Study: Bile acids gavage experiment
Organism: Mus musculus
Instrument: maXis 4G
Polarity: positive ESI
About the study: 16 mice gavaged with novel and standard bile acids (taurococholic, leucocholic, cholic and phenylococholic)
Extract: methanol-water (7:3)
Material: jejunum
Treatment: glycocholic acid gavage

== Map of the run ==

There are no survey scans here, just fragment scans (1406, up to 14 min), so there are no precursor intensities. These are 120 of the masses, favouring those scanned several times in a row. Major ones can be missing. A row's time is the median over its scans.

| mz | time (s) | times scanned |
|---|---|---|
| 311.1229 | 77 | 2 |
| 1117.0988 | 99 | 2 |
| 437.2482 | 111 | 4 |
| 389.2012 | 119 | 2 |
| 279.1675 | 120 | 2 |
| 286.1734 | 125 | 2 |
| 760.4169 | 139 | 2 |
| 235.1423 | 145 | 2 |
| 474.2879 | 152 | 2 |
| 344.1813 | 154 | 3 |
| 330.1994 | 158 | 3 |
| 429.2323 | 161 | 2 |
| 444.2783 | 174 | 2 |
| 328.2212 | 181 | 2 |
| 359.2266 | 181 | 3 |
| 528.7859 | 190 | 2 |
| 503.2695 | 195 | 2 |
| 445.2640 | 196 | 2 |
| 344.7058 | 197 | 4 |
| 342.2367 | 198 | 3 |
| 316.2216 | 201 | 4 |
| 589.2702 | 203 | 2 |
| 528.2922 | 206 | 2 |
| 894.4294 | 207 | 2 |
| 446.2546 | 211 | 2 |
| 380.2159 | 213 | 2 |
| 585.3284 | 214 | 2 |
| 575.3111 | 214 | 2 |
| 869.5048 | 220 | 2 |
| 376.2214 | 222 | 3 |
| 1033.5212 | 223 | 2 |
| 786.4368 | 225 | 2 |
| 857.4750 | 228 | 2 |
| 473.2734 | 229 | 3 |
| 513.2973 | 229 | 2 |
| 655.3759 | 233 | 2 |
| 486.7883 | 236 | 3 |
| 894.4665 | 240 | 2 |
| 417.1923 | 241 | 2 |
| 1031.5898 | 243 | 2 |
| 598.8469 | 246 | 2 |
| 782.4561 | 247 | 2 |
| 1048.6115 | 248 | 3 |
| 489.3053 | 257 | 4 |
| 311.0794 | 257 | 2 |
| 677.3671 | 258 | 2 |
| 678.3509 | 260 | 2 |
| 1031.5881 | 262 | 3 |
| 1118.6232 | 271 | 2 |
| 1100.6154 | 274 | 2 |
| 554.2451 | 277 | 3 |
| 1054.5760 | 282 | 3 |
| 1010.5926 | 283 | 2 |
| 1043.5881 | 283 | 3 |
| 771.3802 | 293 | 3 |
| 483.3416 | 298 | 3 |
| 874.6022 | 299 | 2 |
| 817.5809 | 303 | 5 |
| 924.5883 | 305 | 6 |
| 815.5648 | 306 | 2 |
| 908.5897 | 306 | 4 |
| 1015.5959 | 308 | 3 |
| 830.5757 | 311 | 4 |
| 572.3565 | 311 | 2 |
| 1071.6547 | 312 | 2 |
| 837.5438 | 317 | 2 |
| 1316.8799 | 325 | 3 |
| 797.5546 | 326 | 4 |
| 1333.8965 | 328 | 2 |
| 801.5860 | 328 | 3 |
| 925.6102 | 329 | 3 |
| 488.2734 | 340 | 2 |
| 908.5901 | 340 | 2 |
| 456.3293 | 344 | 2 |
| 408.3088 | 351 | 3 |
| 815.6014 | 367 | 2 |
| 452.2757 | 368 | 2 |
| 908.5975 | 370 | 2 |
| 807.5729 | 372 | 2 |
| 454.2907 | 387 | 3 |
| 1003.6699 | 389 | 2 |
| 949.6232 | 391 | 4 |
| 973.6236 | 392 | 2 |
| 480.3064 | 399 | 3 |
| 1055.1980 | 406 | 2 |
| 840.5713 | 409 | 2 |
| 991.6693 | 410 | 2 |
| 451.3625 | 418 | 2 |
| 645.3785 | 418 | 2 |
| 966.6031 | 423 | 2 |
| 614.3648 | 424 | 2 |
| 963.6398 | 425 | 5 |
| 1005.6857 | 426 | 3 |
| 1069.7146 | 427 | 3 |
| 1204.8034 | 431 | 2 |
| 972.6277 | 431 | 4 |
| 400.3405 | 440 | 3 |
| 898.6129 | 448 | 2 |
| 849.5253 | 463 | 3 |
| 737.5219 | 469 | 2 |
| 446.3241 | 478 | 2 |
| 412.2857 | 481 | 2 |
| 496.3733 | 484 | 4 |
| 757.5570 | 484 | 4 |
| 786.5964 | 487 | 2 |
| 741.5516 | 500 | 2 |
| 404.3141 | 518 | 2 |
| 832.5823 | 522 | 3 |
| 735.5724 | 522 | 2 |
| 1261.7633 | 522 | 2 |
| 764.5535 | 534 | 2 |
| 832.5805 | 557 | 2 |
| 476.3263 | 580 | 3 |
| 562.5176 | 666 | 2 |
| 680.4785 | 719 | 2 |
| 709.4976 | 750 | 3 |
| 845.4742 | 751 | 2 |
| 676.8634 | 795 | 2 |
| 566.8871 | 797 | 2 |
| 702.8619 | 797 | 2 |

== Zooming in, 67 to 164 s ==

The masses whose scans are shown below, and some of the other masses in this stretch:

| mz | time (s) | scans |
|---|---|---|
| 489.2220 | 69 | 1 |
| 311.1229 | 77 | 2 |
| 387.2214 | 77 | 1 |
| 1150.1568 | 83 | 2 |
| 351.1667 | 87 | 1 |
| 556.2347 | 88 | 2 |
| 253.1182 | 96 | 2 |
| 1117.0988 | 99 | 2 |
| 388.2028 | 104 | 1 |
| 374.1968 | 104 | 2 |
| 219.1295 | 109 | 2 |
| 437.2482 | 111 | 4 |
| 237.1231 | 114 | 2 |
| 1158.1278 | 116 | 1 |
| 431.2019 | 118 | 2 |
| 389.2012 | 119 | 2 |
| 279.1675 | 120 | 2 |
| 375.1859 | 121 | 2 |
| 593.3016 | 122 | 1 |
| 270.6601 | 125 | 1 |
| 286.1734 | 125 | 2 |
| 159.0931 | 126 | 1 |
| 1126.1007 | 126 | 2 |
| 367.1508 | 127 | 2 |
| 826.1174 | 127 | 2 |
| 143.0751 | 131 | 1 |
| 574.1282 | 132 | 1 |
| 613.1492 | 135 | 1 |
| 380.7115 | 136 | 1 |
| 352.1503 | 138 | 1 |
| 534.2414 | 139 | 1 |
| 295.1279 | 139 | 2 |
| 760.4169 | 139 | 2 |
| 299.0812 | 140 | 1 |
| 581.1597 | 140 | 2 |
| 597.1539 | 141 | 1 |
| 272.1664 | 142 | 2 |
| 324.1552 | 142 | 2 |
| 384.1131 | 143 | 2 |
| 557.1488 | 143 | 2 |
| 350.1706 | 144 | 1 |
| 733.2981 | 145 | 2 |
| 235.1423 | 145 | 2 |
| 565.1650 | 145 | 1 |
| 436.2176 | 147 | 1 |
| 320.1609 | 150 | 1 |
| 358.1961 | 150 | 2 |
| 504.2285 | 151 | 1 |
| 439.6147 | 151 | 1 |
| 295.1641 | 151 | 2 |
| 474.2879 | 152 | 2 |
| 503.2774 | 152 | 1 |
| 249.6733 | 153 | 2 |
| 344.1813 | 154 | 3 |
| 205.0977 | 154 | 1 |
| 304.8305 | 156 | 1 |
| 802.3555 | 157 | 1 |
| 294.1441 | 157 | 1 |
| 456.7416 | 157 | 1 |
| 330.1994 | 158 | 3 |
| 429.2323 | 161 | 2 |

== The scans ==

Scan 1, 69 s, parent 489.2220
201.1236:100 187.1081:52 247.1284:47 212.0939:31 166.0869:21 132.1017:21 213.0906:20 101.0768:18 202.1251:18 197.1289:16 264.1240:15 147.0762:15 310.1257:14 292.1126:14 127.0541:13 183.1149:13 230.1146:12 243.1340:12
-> Fragments with one fitting formula: 147.0762 C5H11N2O3+, 127.0541 C10H7+.

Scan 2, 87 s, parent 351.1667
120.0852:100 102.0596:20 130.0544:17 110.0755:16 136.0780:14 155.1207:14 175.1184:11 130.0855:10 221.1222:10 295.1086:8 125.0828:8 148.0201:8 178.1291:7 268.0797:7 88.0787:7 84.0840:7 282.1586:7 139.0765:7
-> Fragments with one fitting formula: 139.0765 C8H11O2+.

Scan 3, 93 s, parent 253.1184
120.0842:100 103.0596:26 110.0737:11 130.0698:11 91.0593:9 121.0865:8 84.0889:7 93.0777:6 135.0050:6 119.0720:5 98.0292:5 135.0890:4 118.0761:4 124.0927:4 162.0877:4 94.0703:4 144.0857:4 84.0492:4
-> Best ion formula, uncertain: C12H17N2O4+. A better scan would help confirm this. Much of the strong signal is not assigned to this ion.

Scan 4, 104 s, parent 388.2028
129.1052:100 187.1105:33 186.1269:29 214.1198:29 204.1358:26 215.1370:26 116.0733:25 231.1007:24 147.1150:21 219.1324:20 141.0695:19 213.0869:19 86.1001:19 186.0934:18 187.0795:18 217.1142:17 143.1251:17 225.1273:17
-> Fragments with one fitting formula: 141.0695 C11H9+.

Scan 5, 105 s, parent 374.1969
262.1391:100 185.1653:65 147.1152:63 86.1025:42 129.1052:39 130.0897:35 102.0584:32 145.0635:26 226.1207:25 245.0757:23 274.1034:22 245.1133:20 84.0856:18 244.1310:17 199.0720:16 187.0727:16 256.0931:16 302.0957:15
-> Not annotated.

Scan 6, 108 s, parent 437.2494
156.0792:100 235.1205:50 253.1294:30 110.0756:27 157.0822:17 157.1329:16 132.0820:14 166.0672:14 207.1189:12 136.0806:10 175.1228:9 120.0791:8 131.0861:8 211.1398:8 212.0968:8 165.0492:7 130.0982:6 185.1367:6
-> Best ion formula, uncertain: C20H33N6O5+.
Peak assignments: m/z 253.1294 C11H17N4O3+ | m/z 235.1205 C11H15N4O2+ | m/z 211.1398 C6H19N4O4+ | m/z 175.1228 C11H15N2+ | m/z 132.0820 C9H10N+ | m/z 131.0861 C10H11+ | m/z 130.0982 C5H12N3O+

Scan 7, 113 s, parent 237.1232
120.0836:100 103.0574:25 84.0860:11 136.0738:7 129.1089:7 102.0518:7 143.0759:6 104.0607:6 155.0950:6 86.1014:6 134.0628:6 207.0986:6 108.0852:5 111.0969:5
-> Composition C12H17N2O3+; not identified further. A better scan would help confirm this. Much of the strong signal is not assigned to this ion.

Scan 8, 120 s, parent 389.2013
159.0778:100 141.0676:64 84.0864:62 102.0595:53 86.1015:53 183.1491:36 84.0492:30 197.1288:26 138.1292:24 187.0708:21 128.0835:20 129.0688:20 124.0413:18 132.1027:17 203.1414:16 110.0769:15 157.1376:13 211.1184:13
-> Best ion formula, uncertain: C16H29N4O7+.

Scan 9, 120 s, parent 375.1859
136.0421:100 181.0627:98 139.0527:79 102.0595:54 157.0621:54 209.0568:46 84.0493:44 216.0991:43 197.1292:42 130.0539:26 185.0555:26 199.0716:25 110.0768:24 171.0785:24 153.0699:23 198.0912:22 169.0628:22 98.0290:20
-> Best ion formula, uncertain: C15H27N4O7+.

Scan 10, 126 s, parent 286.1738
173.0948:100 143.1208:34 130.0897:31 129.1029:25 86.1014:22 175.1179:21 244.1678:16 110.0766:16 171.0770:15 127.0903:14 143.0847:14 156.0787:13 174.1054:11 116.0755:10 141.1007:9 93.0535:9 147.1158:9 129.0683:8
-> Best ion formula, uncertain: C13H24N3O4+. A better scan would help confirm this.

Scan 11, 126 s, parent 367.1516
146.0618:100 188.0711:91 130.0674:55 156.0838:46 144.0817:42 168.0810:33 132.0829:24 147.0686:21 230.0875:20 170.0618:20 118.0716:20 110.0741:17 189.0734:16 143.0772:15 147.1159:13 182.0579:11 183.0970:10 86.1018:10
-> Fragments with one fitting formula: 144.0817 C10H10N+.

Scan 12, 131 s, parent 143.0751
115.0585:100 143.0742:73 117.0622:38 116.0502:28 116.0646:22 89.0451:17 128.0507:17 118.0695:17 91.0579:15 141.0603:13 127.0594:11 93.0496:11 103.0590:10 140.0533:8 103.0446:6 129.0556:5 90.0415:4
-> Neutral losses: 3 H2O to 89.0451. Fragments with one fitting formula: 128.0507 C9H6N+, 116.0502 C8H6N+.

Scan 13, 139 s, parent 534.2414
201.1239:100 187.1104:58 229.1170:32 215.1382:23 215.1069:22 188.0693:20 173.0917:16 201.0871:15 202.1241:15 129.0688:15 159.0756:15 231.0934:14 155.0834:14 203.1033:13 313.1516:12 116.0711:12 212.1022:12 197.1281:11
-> Fragments with one fitting formula: 116.0711 C5H10NO2+.

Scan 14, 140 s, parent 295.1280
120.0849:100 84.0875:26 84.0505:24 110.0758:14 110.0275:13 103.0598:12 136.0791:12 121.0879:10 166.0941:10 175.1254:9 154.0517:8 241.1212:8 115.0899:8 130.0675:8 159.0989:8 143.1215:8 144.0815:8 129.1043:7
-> Composition C14H19N2O5+; not identified further. A better scan would help confirm this. Much of the strong signal is not assigned to this ion.

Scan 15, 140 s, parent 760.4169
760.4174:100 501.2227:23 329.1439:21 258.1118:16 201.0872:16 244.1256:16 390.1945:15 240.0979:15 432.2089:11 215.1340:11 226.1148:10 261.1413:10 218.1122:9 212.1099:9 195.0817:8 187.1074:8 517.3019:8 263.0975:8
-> Unknown.

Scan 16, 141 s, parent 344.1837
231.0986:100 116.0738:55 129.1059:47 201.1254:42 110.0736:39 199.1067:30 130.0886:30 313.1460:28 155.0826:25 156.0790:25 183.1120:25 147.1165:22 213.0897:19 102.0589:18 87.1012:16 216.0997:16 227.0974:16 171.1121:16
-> Best ion formula, uncertain: C20H26NO4+. Much of the strong signal is not assigned to this ion.

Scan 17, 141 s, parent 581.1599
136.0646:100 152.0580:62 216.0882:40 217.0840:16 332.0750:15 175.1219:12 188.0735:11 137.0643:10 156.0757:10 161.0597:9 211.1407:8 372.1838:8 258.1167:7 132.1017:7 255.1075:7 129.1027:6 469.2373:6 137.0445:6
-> C20H26N10O9P+; most likely C20H25N10O9P as [M+H]+. No structure assigned. Likely class: Purine nucleotides.
Structure candidates for C20H25N10O9P [M+H]+, most likely first: Nc1nc2c(ncn2C2CC(O)C(COP(=O)(O)OC3CC(n4cnc5c(N)ncnc54)OC3CO)O2)c(=O)[nH]1 0.23 | Nc1nc2c(ncn2C2CC(OP(=O)(O)OCC3OC(n4cnc5c(N)ncnc54)CC3O)C(CO)O2)c(=O)[nH]1 0.13 | Nc1nc2c(ncn2C2CC(O)C(COP(=O)(O)OCC3OC(n4cnc5c(N)ncnc54)CC3O)O2)c(=O)[nH]1 0.05 | Nc1nc2c(ncn2C2OC(CO)CC2OP(=O)(O)OCC2OC(n3cnc4c(N)ncnc43)CC2O)c(=O)[nH]1 0.04 | Nc1nc2c(ncn2C2OC(COP(=O)(O)OC3CC(n4cnc5c(N)ncnc54)OC3CO)CC2O)c(=O)[nH]1 0.04 | none of these 0.51
Peak assignments: m/z 137.0445 C4H9O5+ | m/z 132.1017 C6H14NO2+ | m/z 129.1027 C6H13N2O+

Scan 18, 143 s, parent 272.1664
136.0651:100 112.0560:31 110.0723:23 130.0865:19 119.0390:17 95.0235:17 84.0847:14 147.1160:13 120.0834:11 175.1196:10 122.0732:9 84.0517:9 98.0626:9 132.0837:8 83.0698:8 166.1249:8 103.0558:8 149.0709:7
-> No confident match or formula.

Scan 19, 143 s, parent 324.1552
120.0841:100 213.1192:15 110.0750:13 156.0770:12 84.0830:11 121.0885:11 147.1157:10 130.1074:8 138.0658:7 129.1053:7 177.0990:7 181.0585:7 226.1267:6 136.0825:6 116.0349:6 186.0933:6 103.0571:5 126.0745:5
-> Fragments with one fitting formula: 156.0770 C6H10N3O2+, 138.0658 C6H8N3O+, 116.0349 C4H6NO3+.

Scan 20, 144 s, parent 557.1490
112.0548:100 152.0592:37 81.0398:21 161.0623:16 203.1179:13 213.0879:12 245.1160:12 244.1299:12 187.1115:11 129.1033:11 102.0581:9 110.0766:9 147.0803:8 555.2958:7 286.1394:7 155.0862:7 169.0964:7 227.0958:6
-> Best ion formula, uncertain: C19H26N8O10P+. Much of the strong signal is not assigned to this ion.

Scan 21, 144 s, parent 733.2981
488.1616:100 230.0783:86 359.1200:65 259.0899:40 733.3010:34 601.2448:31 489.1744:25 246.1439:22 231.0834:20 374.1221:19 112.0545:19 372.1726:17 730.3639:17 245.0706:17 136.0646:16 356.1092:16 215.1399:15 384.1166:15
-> Best ion formula, uncertain: C28H45N8O15+.
Peak assignments: m/z 733.3010 precursor | m/z 245.0706 C16H9N2O+ | m/z 215.1399 C10H19N2O3+

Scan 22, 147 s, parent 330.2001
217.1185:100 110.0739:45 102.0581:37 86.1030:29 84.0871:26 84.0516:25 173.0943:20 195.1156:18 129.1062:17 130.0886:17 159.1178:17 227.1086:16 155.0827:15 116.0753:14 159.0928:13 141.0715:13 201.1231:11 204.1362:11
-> Best ion formula, uncertain: C15H28N3O5+. A better scan would help confirm this.

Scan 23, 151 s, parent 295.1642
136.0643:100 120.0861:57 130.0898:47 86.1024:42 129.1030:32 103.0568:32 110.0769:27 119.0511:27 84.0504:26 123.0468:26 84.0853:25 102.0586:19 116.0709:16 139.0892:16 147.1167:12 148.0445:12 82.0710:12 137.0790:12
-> Best ion formula, uncertain: C15H23N2O4+. Much of the strong signal is not assigned to this ion.

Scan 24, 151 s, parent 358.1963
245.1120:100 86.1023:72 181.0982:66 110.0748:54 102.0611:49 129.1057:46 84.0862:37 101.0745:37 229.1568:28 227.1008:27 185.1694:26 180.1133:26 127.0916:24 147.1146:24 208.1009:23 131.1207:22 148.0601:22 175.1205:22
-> Best ion formula, uncertain: C16H28N3O6+. A better scan would help confirm this. Much of the strong signal is not assigned to this ion.

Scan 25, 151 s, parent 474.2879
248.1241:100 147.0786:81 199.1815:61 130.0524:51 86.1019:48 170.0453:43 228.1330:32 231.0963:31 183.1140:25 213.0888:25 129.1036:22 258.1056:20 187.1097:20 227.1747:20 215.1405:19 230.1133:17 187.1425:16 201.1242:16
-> Fragments with one fitting formula: 129.1036 C6H13N2O+.

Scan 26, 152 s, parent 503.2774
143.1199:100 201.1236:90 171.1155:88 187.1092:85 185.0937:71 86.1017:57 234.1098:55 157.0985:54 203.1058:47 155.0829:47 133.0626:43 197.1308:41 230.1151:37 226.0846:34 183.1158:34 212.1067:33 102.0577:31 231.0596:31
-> Best ion formula, uncertain: C21H39N6O8+. A better scan would help confirm this.
Peak assignments: m/z 234.1098 C8H16N3O5+ | m/z 231.0596 C6H9N5O5+• | m/z 230.1151 C9H16N3O4+ | m/z 212.1067 C14H14NO+ | m/z 201.1236 C9H17N2O3+ | m/z 187.1092 C8H15N2O3+ | m/z 185.0937 C8H13N2O3+ | m/z 157.0985 C7H13N2O2+ | m/z 155.0829 C7H11N2O2+

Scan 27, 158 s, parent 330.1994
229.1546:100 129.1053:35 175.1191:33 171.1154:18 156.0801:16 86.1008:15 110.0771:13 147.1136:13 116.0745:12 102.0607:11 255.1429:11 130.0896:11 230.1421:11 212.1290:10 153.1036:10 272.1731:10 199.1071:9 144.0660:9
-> Not annotated.

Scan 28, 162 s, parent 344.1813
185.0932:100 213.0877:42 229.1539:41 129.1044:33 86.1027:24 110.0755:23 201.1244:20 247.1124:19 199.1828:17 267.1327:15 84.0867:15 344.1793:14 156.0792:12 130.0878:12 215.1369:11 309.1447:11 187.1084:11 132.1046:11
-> Best ion formula, uncertain: C15H26N3O6+.
Structure candidates for C15H25N3O6 [M+H]+, most likely first: Asp-Pro-Ile, CCC(C)C(NC(=O)C1CCCN1C(=O)C(N)CC(=O)O)C(=O)O 0.10 | COC(=O)C(NC(=O)C1CCCN1C(=O)C(N)CC(=O)O)C(C)C (in silico) 0.06 | Pro-Asp-Ile, CCC(C)C(NC(=O)C(CC(=O)O)NC(=O)C1CCCN1)C(=O)O 0.05 | none of these 0.79
Peak assignments: m/z 344.1793 precursor | m/z 309.1447 C15H21N2O5+ loss of H2O + NH3 | m/z 229.1539 C11H21N2O3+ | m/z 213.0877 C9H13N2O4+ | m/z 201.1244 C9H17N2O3+ | m/z 187.1084 C8H15N2O3+ | m/z 185.0932 C8H13N2O3+

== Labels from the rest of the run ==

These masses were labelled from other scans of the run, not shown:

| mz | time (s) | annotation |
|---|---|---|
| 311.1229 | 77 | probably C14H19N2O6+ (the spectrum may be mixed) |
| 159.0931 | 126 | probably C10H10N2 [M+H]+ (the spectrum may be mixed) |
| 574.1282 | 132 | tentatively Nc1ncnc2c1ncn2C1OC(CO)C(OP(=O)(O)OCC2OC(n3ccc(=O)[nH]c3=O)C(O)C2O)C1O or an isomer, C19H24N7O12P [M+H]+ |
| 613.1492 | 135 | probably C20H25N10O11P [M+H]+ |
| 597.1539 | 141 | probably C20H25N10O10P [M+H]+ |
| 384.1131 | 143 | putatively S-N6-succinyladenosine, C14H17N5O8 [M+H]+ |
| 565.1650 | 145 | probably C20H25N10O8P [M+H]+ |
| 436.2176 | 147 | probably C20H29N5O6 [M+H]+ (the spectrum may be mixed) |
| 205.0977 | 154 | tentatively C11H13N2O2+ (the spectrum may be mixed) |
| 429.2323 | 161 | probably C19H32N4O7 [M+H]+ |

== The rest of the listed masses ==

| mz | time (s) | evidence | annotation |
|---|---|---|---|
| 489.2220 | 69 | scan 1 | no label |
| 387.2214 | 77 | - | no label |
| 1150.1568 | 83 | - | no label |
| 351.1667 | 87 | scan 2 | no label |
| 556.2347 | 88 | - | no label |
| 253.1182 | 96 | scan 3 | tentatively C12H17N2O4+ (the spectrum may be mixed) |
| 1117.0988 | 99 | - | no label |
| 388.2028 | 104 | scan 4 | no label |
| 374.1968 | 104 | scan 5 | no label |
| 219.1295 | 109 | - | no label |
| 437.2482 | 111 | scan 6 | tentatively C20H33N6O5+ |
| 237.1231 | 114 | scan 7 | probably C12H17N2O3+ (the spectrum may be mixed) |
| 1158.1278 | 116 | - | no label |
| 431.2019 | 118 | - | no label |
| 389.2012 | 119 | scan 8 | tentatively C16H29N4O7+ |
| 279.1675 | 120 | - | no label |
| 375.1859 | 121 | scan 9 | tentatively C15H27N4O7+ |
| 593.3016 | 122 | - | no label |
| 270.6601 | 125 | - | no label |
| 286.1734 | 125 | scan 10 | tentatively C13H24N3O4+ |
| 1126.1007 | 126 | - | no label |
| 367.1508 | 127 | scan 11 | no label |
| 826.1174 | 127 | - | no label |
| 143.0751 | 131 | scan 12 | no label |
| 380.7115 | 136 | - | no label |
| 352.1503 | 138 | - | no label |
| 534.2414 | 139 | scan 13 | no label |
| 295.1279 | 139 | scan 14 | probably C14H19N2O5+ (the spectrum may be mixed) |
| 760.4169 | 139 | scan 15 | no label |
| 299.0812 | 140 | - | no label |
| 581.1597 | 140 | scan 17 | probably C20H25N10O9P [M+H]+ |
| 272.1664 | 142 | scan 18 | no label |
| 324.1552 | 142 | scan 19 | no label |
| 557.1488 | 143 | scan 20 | tentatively C19H26N8O10P+ (the spectrum may be mixed) |
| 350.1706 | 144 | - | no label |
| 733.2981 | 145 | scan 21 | tentatively C28H45N8O15+ |
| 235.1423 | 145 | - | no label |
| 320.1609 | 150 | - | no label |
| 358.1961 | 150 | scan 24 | tentatively C16H28N3O6+ (the spectrum may be mixed) |
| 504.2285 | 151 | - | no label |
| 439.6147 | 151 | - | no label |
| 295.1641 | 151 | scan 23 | tentatively C15H23N2O4+ (the spectrum may be mixed) |
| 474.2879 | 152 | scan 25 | no label |
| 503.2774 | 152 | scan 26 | tentatively C21H39N6O8+ |
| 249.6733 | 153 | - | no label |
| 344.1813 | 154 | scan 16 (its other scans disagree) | tentatively C20H26NO4+ (the spectrum may be mixed) |
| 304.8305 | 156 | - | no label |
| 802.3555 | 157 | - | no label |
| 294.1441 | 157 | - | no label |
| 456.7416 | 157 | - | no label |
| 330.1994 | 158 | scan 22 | tentatively C15H28N3O5+ |